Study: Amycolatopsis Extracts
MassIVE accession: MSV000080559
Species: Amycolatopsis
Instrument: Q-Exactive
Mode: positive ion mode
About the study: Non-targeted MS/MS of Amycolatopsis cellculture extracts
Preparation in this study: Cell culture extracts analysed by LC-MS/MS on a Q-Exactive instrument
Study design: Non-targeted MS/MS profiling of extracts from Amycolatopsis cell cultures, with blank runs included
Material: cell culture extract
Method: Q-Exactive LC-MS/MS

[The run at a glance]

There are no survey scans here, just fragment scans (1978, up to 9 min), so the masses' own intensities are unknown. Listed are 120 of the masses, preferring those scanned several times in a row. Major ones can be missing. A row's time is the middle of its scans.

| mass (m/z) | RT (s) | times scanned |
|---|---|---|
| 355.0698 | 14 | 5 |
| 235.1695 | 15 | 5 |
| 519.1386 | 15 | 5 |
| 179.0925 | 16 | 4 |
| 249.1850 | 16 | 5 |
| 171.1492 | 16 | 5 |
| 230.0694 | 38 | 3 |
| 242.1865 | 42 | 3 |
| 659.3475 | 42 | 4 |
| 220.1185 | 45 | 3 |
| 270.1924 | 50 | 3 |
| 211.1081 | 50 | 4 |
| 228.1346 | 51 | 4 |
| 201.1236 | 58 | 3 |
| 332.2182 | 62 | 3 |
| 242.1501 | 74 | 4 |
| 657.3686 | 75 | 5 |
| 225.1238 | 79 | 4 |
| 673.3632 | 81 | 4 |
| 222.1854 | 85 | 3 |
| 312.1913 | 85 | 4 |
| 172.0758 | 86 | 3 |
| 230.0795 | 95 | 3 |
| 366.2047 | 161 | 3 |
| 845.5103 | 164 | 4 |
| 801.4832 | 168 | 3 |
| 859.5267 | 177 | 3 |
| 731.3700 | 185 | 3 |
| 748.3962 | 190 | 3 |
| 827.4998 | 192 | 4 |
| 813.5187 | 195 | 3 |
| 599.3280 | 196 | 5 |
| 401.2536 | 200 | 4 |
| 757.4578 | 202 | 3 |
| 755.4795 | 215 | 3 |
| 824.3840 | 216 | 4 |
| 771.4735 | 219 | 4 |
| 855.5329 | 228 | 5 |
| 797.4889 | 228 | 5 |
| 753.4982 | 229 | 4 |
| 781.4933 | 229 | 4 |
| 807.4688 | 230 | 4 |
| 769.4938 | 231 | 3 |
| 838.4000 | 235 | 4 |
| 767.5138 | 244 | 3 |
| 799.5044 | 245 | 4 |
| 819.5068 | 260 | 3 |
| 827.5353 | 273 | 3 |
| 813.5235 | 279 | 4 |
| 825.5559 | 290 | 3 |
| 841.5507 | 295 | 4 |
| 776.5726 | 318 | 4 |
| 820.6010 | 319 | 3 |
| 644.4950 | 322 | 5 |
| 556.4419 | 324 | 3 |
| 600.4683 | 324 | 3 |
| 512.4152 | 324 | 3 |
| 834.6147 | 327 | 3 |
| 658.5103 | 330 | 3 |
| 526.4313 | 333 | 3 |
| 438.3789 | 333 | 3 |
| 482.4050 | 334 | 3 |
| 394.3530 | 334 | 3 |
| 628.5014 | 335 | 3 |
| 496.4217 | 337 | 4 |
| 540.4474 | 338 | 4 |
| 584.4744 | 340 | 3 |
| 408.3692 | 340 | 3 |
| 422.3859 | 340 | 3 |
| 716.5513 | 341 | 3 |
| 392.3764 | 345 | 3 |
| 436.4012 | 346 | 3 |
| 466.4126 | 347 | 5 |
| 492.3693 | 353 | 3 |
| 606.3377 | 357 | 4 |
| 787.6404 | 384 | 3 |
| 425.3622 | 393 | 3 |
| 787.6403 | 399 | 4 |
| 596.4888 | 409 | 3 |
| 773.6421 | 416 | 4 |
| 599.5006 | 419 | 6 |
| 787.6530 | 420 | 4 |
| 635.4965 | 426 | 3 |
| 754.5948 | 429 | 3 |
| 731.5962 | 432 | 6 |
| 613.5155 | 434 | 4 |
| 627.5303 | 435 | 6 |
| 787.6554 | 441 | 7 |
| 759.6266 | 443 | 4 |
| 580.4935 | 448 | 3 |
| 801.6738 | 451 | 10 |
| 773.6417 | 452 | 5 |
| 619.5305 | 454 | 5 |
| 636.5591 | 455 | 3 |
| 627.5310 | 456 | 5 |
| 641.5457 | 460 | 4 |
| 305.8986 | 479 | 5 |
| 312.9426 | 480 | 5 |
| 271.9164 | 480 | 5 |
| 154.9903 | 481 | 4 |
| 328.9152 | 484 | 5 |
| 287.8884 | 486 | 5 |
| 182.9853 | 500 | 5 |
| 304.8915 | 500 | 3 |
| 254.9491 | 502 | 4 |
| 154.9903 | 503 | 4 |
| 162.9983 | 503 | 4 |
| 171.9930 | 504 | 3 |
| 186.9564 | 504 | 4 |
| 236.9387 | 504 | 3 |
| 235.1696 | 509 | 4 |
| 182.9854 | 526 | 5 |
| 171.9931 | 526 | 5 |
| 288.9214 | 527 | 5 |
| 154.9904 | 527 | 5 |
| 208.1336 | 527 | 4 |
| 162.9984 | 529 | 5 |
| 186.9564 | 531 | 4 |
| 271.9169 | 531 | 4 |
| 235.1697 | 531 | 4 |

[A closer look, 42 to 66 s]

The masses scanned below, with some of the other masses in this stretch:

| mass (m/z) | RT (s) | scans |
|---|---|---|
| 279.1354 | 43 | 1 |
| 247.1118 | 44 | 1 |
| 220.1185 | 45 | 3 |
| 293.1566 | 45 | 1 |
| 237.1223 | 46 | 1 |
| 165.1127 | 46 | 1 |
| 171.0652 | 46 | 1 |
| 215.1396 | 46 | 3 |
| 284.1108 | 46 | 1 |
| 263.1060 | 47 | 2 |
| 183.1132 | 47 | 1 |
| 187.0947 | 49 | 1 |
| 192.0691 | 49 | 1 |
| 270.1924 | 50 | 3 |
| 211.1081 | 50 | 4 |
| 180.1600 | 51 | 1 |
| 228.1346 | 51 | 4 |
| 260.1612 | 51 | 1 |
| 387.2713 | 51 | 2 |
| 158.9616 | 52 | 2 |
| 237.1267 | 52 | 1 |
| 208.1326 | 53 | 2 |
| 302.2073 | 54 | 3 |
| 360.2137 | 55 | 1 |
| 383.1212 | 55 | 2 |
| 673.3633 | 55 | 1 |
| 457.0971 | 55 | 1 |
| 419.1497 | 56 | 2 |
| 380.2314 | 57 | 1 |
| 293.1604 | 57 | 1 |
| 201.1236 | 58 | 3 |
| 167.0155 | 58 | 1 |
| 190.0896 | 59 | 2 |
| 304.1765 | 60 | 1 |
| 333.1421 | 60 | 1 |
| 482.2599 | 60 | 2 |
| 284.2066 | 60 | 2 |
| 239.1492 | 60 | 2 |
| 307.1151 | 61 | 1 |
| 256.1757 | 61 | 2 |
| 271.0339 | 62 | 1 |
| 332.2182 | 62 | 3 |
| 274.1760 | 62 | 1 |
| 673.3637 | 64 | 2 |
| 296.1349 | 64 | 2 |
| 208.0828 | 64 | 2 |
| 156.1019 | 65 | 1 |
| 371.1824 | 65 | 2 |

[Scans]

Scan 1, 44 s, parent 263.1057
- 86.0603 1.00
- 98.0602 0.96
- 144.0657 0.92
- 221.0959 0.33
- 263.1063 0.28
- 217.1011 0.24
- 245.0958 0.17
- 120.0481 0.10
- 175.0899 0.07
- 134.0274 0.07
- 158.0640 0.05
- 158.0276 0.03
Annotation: [M+H]+ of C10H18N2O4S; a weak lead is 2-acetamido-4-(2-acetamidoethylsulfanyl)butanoic acid, CC(=O)NCCSCCC(NC(C)=O)C(=O)O or something close to it. Likely class: Carboxylic acids and derivatives.
Ranked candidates for C10H18N2O4S [M+H]+: 2-acetamido-4-(2-acetamidoethylsulfanyl)butanoic acid, CC(=O)NCCSCCC(NC(C)=O)C(=O)O: 37% | other: 63%
Peak assignments: m/z 263.1063 precursor | m/z 245.0958 C10H17N2O3S+ (loss of H2O) | m/z 221.0959 C8H17N2O3S+ (loss of C2H2O) | m/z 217.1011 C9H17N2O2S+ (loss of CH2O2) | m/z 175.0899 C7H15N2OS+ (loss of C3H4O3) | m/z 158.0640 C7H12NOS+ | m/z 144.0657 C6H10NO3+ | m/z 134.0274 C4H8NO2S+ | m/z 120.0481 C4H10NOS+ | m/z 98.0602 C5H8NO+ | m/z 86.0603 C4H8NO+

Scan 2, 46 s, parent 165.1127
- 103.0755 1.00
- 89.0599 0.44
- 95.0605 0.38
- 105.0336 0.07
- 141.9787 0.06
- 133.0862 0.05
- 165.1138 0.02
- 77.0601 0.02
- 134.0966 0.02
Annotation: [M+H]+ of C7H16O4; best candidate, uncertain: Triethylene glycol monomethyl ether, COCCOCCOCCO.
Ranked candidates for C7H16O4 [M+H]+: Triethylene glycol monomethyl ether, COCCOCCOCCO: 70% | other: 30%
Peak assignments: m/z 165.1138 precursor | m/z 133.0862 C6H13O3+ (loss of CH4O) | m/z 103.0755 C5H11O2+ (loss of C2H6O2) | m/z 89.0599 C4H9O2+ (loss of C3H8O2)

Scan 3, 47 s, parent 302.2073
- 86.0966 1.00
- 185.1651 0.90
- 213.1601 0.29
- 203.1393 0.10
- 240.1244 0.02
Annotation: Likely formula C14H27N3O4 ([M+H]+, ion C14H28N3O4+).
Peak assignments: m/z 213.1601 C11H21N2O2+ (loss of C3H7NO2) | m/z 203.1393 C9H19N2O3+ (loss of C5H9NO) | m/z 185.1651 C10H21N2O+ | m/z 86.0966 C5H12N+

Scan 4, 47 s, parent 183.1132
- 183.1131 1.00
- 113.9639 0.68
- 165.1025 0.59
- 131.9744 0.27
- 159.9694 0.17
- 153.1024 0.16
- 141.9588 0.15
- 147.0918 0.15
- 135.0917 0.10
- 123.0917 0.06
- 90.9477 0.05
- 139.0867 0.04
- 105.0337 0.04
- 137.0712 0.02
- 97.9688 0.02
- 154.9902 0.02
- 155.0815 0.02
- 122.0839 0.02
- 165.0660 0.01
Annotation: Best ion formula, uncertain: C9H15N2O2+. This scan alone may not settle the call.

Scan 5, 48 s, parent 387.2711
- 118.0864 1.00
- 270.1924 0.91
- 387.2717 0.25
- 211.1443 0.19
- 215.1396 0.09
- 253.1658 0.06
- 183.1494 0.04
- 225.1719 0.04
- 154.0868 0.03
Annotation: Best ion formula, uncertain: C17H35N6O4+.
Peak assignments: m/z 387.2717 precursor | m/z 270.1924 C12H24N5O2+ | m/z 253.1658 C12H21N4O2+ | m/z 225.1719 C11H21N4O+ | m/z 215.1396 C10H19N2O3+ | m/z 211.1443 C11H19N2O2+ | m/z 183.1494 C10H19N2O+ | m/z 118.0864 C5H12NO2+

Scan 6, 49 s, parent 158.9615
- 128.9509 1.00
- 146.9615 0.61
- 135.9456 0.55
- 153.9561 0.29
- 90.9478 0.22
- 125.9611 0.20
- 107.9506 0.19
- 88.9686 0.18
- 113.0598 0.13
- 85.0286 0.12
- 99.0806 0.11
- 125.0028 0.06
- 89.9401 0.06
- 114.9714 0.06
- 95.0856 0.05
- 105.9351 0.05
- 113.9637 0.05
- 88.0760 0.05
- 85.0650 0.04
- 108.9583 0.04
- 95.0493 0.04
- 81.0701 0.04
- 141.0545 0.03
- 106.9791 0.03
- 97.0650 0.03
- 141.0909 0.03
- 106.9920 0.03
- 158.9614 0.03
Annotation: Likely salt cluster ion.

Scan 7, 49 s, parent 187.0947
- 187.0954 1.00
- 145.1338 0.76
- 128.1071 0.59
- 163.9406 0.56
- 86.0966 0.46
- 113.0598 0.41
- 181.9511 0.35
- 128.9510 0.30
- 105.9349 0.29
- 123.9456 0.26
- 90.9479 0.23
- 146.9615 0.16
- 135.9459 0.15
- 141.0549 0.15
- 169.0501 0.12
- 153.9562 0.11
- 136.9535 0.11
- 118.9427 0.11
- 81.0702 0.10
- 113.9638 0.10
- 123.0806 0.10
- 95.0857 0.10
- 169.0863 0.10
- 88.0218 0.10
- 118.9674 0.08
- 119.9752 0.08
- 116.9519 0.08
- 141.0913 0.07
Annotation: Elutes with scan 2, and the two masses fit one molecule, C7H16O4, as [M+H]+ there and [M+Na]+ here. Without that clue: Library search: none. No confident formula. Fragments with one fitting formula: 141.0549 C7H9O3+, 123.0806 C8H11O+, 95.0857 C7H11+.

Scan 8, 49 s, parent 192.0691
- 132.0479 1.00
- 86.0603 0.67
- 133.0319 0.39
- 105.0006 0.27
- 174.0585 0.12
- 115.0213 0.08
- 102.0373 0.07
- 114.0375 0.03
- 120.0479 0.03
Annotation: Composition C7H14NO3S+; not identified further. Likely class: Carboxylic acids and derivatives.
Peak assignments: m/z 174.0585 C7H12NO2S+ (loss of H2O) | m/z 133.0319 C5H9O2S+ (loss of C2H5NO) | m/z 132.0479 C5H10NOS+ (loss of C2H4O2) | m/z 115.0213 C5H7OS+ (loss of C2H7NO2) | m/z 105.0006 C3H5O2S+ (loss of C4H9NO) | m/z 102.0373 C4H8NS+ (loss of C3H6O3) | m/z 86.0603 C4H8NO+

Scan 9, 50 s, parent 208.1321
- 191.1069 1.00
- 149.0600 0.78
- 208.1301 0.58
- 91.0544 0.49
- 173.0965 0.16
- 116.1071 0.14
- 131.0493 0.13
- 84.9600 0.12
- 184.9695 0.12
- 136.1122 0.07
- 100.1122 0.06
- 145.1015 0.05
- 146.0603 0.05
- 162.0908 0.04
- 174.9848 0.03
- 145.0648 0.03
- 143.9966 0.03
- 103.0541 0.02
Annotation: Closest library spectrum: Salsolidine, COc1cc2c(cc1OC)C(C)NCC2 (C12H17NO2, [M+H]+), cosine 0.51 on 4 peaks; too weak to name it. No confident formula. Fragments with one fitting formula: 145.1015 C11H13+, 136.1122 C9H14N+, 116.1071 C6H14NO+, 100.1122 C6H14N+, 91.0544 C7H7+. Commonly read as 91.0544 (benzyl or tropylium), though other structures fit.

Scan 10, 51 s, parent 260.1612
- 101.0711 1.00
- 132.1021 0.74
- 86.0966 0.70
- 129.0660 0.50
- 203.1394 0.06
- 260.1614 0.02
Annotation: Likely formula C11H21N3O4 ([M+H]+, ion C11H22N3O4+). Likely class: Carboxylic acids and derivatives.
Peak assignments: m/z 260.1614 precursor | m/z 203.1394 C9H19N2O3+ (loss of C2H3NO) | m/z 132.1021 C6H14NO2+ | m/z 129.0660 C5H9N2O2+ | m/z 101.0711 C4H9N2O+ | m/z 86.0966 C5H12N+

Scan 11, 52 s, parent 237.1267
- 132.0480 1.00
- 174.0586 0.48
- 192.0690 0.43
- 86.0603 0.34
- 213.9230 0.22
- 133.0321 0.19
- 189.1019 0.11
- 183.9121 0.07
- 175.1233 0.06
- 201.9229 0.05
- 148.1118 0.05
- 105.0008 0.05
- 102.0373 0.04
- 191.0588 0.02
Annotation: Best ion formula, uncertain: C9H21N2O3S+.
Peak assignments: m/z 192.0690 C7H14NO3S+ (loss of C2H7N) | m/z 174.0586 C7H12NO2S+ | m/z 133.0321 C5H9O2S+ | m/z 132.0480 C5H10NOS+ | m/z 105.0008 C3H5O2S+ | m/z 102.0373 C4H8NS+ | m/z 86.0603 C4H8NO+

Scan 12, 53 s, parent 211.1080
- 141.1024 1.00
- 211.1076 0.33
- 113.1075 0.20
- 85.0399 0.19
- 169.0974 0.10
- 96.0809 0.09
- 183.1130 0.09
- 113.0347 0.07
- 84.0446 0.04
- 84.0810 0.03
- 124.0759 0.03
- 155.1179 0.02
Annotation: Composition C10H15N2O3+; not identified further.
Ranked candidates: CC(C)CC1NC(=O)C(CC(=O)O)NC1=O as [M+H-H2O]+: 25% | 1-acetyl-3-(2-methylpropylidene)piperazine-2,5-dione, CC(=O)N1CC(=O)NC(=CC(C)C)C1=O as [M+H]+: 8% | other: 67%
Peak assignments: m/z 211.1076 precursor | m/z 183.1130 C9H15N2O2+ (loss of CO) | m/z 169.0974 C8H13N2O2+ (loss of C2H2O) | m/z 141.1024 C7H13N2O+ (loss of C3H2O2) | m/z 113.1075 C6H13N2+ (loss of C4H2O3) | m/z 113.0347 C4H5N2O2+ (loss of C6H10O) | m/z 96.0809 C6H10N+ | m/z 85.0399 C3H5N2O+

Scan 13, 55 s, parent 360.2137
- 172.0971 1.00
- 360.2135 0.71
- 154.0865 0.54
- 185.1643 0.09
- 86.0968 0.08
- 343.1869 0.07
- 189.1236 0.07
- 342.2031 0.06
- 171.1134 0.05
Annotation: Best ion formula, uncertain: C16H30N3O6+.
Peak assignments: m/z 360.2135 precursor | m/z 343.1869 C16H27N2O6+ (loss of NH3) | m/z 342.2031 C16H28N3O5+ (loss of H2O) | m/z 189.1236 C8H17N2O3+ | m/z 185.1643 C10H21N2O+ | m/z 172.0971 C8H14NO3+ | m/z 171.1134 C8H15N2O2+ | m/z 154.0865 C8H12NO2+ | m/z 86.0968 C5H12N+

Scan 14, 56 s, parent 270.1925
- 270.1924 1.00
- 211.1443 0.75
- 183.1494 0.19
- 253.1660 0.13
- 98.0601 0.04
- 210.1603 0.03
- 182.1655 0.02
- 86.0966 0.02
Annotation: Composition C12H24N5O2+; not identified further. Likely class: Carboxylic acids and derivatives.
Peak assignments: m/z 270.1924 precursor | m/z 253.1660 C12H21N4O2+ (loss of NH3) | m/z 211.1443 C11H19N2O2+ (loss of CH5N3) | m/z 210.1603 C11H20N3O+ (loss of CH4N2O) | m/z 183.1494 C10H19N2O+ (loss of C2H5N3O) | m/z 98.0601 C5H8NO+

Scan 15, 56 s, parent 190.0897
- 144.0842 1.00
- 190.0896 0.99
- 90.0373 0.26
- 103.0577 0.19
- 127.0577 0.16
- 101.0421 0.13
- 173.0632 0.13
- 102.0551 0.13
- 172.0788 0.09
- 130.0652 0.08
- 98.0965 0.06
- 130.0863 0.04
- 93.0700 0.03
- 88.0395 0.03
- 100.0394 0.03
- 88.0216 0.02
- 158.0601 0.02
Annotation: Composition C8H16NO2S+; not identified further.
Peak assignments: m/z 190.0896 precursor | m/z 173.0632 C8H13O2S+ (loss of NH3) | m/z 172.0788 C8H14NOS+ (loss of H2O) | m/z 144.0842 C7H14NS+ (loss of CH2O2) | m/z 130.0863 C6H12NO2+ (loss of C2H4S) | m/z 127.0577 C7H11S+ (loss of CH5NO2) | m/z 103.0577 C5H11S+ (loss of C3H5NO2) | m/z 102.0551 C4H8NO2+ (loss of C4H8S) | m/z 101.0421 C5H9S+ (loss of C3H7NO2) | m/z 98.0965 C6H12N+ (loss of C2H4O2S) | m/z 90.0373 C3H8NS+

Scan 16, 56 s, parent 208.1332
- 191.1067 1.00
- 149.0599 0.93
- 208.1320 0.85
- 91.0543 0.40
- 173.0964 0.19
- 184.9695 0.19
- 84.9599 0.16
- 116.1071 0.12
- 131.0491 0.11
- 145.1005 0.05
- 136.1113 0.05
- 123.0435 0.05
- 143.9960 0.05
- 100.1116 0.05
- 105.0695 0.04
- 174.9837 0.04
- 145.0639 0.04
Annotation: Composition C12H18NO2+; not identified further.
Peak assignments: m/z 208.1320 precursor | m/z 191.1067 C12H15O2+ (loss of NH3) | m/z 173.0964 C12H13O+ (loss of H2O + NH3) | m/z 149.0599 C9H9O2+ (loss of C3H9N) | m/z 145.1005 C11H13+ (loss of CH5NO2) | m/z 136.1113 C9H14N+ (loss of C3H4O2) | m/z 131.0491 C9H7O+ | m/z 123.0435 C7H7O2+ (loss of C5H11N) | m/z 116.1071 C6H14NO+ (loss of C6H4O) | m/z 100.1116 C6H14N+ | m/z 91.0543 C7H7+

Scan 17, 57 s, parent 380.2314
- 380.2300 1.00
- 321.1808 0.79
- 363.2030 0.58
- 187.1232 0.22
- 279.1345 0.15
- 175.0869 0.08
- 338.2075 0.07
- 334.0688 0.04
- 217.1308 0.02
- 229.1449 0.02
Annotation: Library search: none. Candidate ion formulas, none certain: C21H31N3NaO2+, score 0.39.

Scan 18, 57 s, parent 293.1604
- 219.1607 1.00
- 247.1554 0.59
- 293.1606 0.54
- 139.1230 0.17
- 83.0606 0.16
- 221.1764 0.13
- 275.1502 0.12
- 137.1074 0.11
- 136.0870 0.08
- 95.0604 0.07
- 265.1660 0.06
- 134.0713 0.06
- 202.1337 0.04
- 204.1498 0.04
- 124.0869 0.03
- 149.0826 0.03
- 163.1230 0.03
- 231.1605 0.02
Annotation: Composition C14H21N4O3+; not identified further. Likely class: Carboxylic acids and derivatives.
Ranked candidates for C14H20N4O3 [M+H]+: CC(C)CC1NC=CN(C(Cc2cnc[nH]2)C(=O)O)C1=O (in silico): 10% | other: 90%
Peak assignments: m/z 293.1606 precursor | m/z 275.1502 C14H19N4O2+ (loss of H2O) | m/z 265.1660 C13H21N4O2+ (loss of CO) | m/z 247.1554 C13H19N4O+ (loss of CH2O2) | m/z 221.1764 C12H21N4+ (loss of C2O3) | m/z 219.1607 C12H19N4+ (loss of C2H2O3) | m/z 204.1498 C12H18N3+ (loss of C2H3NO3) | m/z 202.1337 C12H16N3+ (loss of C2H5NO3) | m/z 139.1230 C8H15N2+ | m/z 137.1074 C8H13N2+ | m/z 136.0870 C7H10N3+ | m/z 134.0713 C7H8N3+ | m/z 95.0604 C5H7N2+ | m/z 83.0606 C4H7N2+

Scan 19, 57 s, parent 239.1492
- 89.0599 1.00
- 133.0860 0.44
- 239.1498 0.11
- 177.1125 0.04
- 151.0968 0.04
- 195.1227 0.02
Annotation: Composition C10H23O6+; not identified further. Possibly formed in the source.
Peak assignments: m/z 239.1498 precursor | m/z 133.0860 C6H13O3+ | m/z 89.0599 C4H9O2+

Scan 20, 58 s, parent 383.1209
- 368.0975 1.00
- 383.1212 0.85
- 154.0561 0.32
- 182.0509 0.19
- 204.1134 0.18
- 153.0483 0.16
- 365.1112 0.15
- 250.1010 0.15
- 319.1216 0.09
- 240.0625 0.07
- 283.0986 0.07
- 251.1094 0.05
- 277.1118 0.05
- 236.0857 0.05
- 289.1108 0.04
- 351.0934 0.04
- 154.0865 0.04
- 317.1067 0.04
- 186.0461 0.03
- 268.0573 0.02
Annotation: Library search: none. Candidate ion formulas, none certain: C16H23N4O3S2+, score 0.32. Precursor loses H2O to 365.1112.

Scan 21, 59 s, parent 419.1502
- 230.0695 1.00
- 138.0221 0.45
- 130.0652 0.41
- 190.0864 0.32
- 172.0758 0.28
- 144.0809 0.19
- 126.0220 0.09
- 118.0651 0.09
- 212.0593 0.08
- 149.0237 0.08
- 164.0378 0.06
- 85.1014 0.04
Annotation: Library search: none. No confident formula. Fragments with one fitting formula: 144.0809 C10H10N+, 130.0652 C9H8N+, 118.0651 C8H8N+. Commonly read as 130.0652 (indole methylene), though other structures fit.

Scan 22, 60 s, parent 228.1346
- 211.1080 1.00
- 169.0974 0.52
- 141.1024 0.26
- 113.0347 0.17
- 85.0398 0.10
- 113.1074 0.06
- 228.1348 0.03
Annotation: Likely formula C10H17N3O3 ([M+H]+, ion C10H18N3O3+).
Ranked candidates for C10H17N3O3 [M+H]+: Cordycedipeptide A, CCC(C)C1NC(=O)C(CC(N)=O)NC1=O: 39% | CC(C)CC1NC(=O)C(CC(N)=O)NC1=O: 20% | other: 41%
Peak assignments: m/z 228.1348 precursor | m/z 211.1080 C10H15N2O3+ (loss of NH3) | m/z 169.0974 C8H13N2O2+ (loss of C2H5NO) | m/z 141.1024 C7H13N2O+ (loss of C3H5NO2) | m/z 113.1074 C6H13N2+ | m/z 113.0347 C4H5N2O2+ | m/z 85.0398 C3H5N2O+

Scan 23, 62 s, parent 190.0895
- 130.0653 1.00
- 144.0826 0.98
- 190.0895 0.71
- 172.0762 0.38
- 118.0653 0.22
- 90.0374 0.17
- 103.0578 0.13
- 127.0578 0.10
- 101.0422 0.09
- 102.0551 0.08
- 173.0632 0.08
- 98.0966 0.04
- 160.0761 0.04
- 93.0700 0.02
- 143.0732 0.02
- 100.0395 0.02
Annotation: Best ion formula, uncertain: C8H16NO2S+. The call may need more than this one scan.

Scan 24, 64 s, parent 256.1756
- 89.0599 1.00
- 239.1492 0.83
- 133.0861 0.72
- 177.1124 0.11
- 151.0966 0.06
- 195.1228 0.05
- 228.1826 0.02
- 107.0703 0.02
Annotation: [M+NH4]+ of C10H22O6: pentaethylene glycol, OCCOCCOCCOCCOCCO.
Ranked candidates for C10H22O6 [M+NH4]+: pentaethylene glycol, OCCOCCOCCOCCOCCO: 91% | other: 9%
Peak assignments: m/z 239.1492 C10H23O6+ (loss of NH3) | m/z 195.1228 C8H19O5+ (loss of C2H7NO) | m/z 177.1124 C8H17O4+ | m/z 151.0966 C6H15O4+ | m/z 133.0861 C6H13O3+ | m/z 89.0599 C4H9O2+

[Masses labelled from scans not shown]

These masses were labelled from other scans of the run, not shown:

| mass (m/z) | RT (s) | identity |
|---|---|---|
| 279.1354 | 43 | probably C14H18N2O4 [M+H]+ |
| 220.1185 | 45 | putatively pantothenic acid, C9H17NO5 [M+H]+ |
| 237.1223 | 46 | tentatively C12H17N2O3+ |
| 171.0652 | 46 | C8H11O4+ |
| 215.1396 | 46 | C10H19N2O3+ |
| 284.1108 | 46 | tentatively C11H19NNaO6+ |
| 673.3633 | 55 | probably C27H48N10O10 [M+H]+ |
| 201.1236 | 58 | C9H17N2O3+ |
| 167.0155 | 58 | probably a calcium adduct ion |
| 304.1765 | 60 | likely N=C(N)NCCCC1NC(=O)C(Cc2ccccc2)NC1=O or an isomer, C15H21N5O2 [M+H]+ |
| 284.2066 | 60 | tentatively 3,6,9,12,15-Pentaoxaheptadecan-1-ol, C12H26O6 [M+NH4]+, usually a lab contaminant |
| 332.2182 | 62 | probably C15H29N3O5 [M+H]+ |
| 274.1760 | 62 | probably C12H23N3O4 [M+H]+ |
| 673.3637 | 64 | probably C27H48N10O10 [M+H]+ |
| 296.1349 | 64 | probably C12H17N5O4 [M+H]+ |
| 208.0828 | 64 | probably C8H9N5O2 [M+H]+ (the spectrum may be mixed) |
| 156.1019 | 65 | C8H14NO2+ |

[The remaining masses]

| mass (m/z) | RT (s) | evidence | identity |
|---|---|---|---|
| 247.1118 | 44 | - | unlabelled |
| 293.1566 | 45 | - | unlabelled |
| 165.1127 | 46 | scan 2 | tentatively Triethylene glycol monomethyl ether, C7H16O4 [M+H]+, usually a lab contaminant |
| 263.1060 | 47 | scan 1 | tentatively 2-acetamido-4-(2-acetamidoethylsulfanyl)butanoic acid or an isomer, C10H18N2O4S [M+H]+ |
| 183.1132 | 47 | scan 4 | tentatively C9H15N2O2+ |
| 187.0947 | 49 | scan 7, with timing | probably [M+Na]+ of the molecule that gives 165.1127 (tentatively Triethylene glycol monomethyl ether), usually a lab contaminant |
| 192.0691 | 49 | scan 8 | C7H14NO3S+ |
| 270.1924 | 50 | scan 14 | C12H24N5O2+ |
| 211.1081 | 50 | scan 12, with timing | probably [M+H-NH3]+ of the molecule that gives 228.1346 (C10H17N3O3) |
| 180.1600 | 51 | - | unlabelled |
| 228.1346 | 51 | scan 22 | probably C10H17N3O3 [M+H]+ |
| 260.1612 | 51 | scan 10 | probably C11H21N3O4 [M+H]+ |
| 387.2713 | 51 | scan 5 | tentatively C17H35N6O4+ |
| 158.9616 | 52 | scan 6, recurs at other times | probably a salt cluster ion (perhaps background, or a peak's tail) |
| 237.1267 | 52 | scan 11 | tentatively C9H21N2O3S+ |
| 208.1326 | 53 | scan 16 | C12H18NO2+ |
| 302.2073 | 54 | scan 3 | probably C14H27N3O4 [M+H]+ |
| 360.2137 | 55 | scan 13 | tentatively C16H30N3O6+ |
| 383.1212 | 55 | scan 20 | unlabelled |
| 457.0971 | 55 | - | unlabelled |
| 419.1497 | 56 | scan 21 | unlabelled |
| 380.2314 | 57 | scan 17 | unlabelled |
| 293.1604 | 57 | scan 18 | C14H21N4O3+ |
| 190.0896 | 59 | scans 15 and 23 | C8H16NO2S+ |
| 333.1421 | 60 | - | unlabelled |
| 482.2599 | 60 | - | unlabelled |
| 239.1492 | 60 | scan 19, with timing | probably [M+H]+ of the molecule that gives 256.1757 (pentaethylene glycol), usually a lab contaminant |
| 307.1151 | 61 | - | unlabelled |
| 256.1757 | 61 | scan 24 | pentaethylene glycol, C10H22O6 [M+NH4]+, usually a lab contaminant |
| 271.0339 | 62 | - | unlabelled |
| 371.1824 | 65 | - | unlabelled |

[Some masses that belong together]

- At 46 s, 2 masses probably come from one molecule, tentatively Triethylene glycol monomethyl ether (C7H16O4), usually a lab contaminant: 165.1127 [M+H]+ and 187.0947 [M+Na]+.
- At 51 s, 2 masses probably come from one molecule, C10H17N3O3: 228.1346 [M+H]+ and 211.1081 [M+H-NH3]+.
- At 61 s, 2 masses probably come from one molecule, pentaethylene glycol (C10H22O6), usually a lab contaminant: 256.1757 [M+NH4]+ and 239.1492 [M+H]+.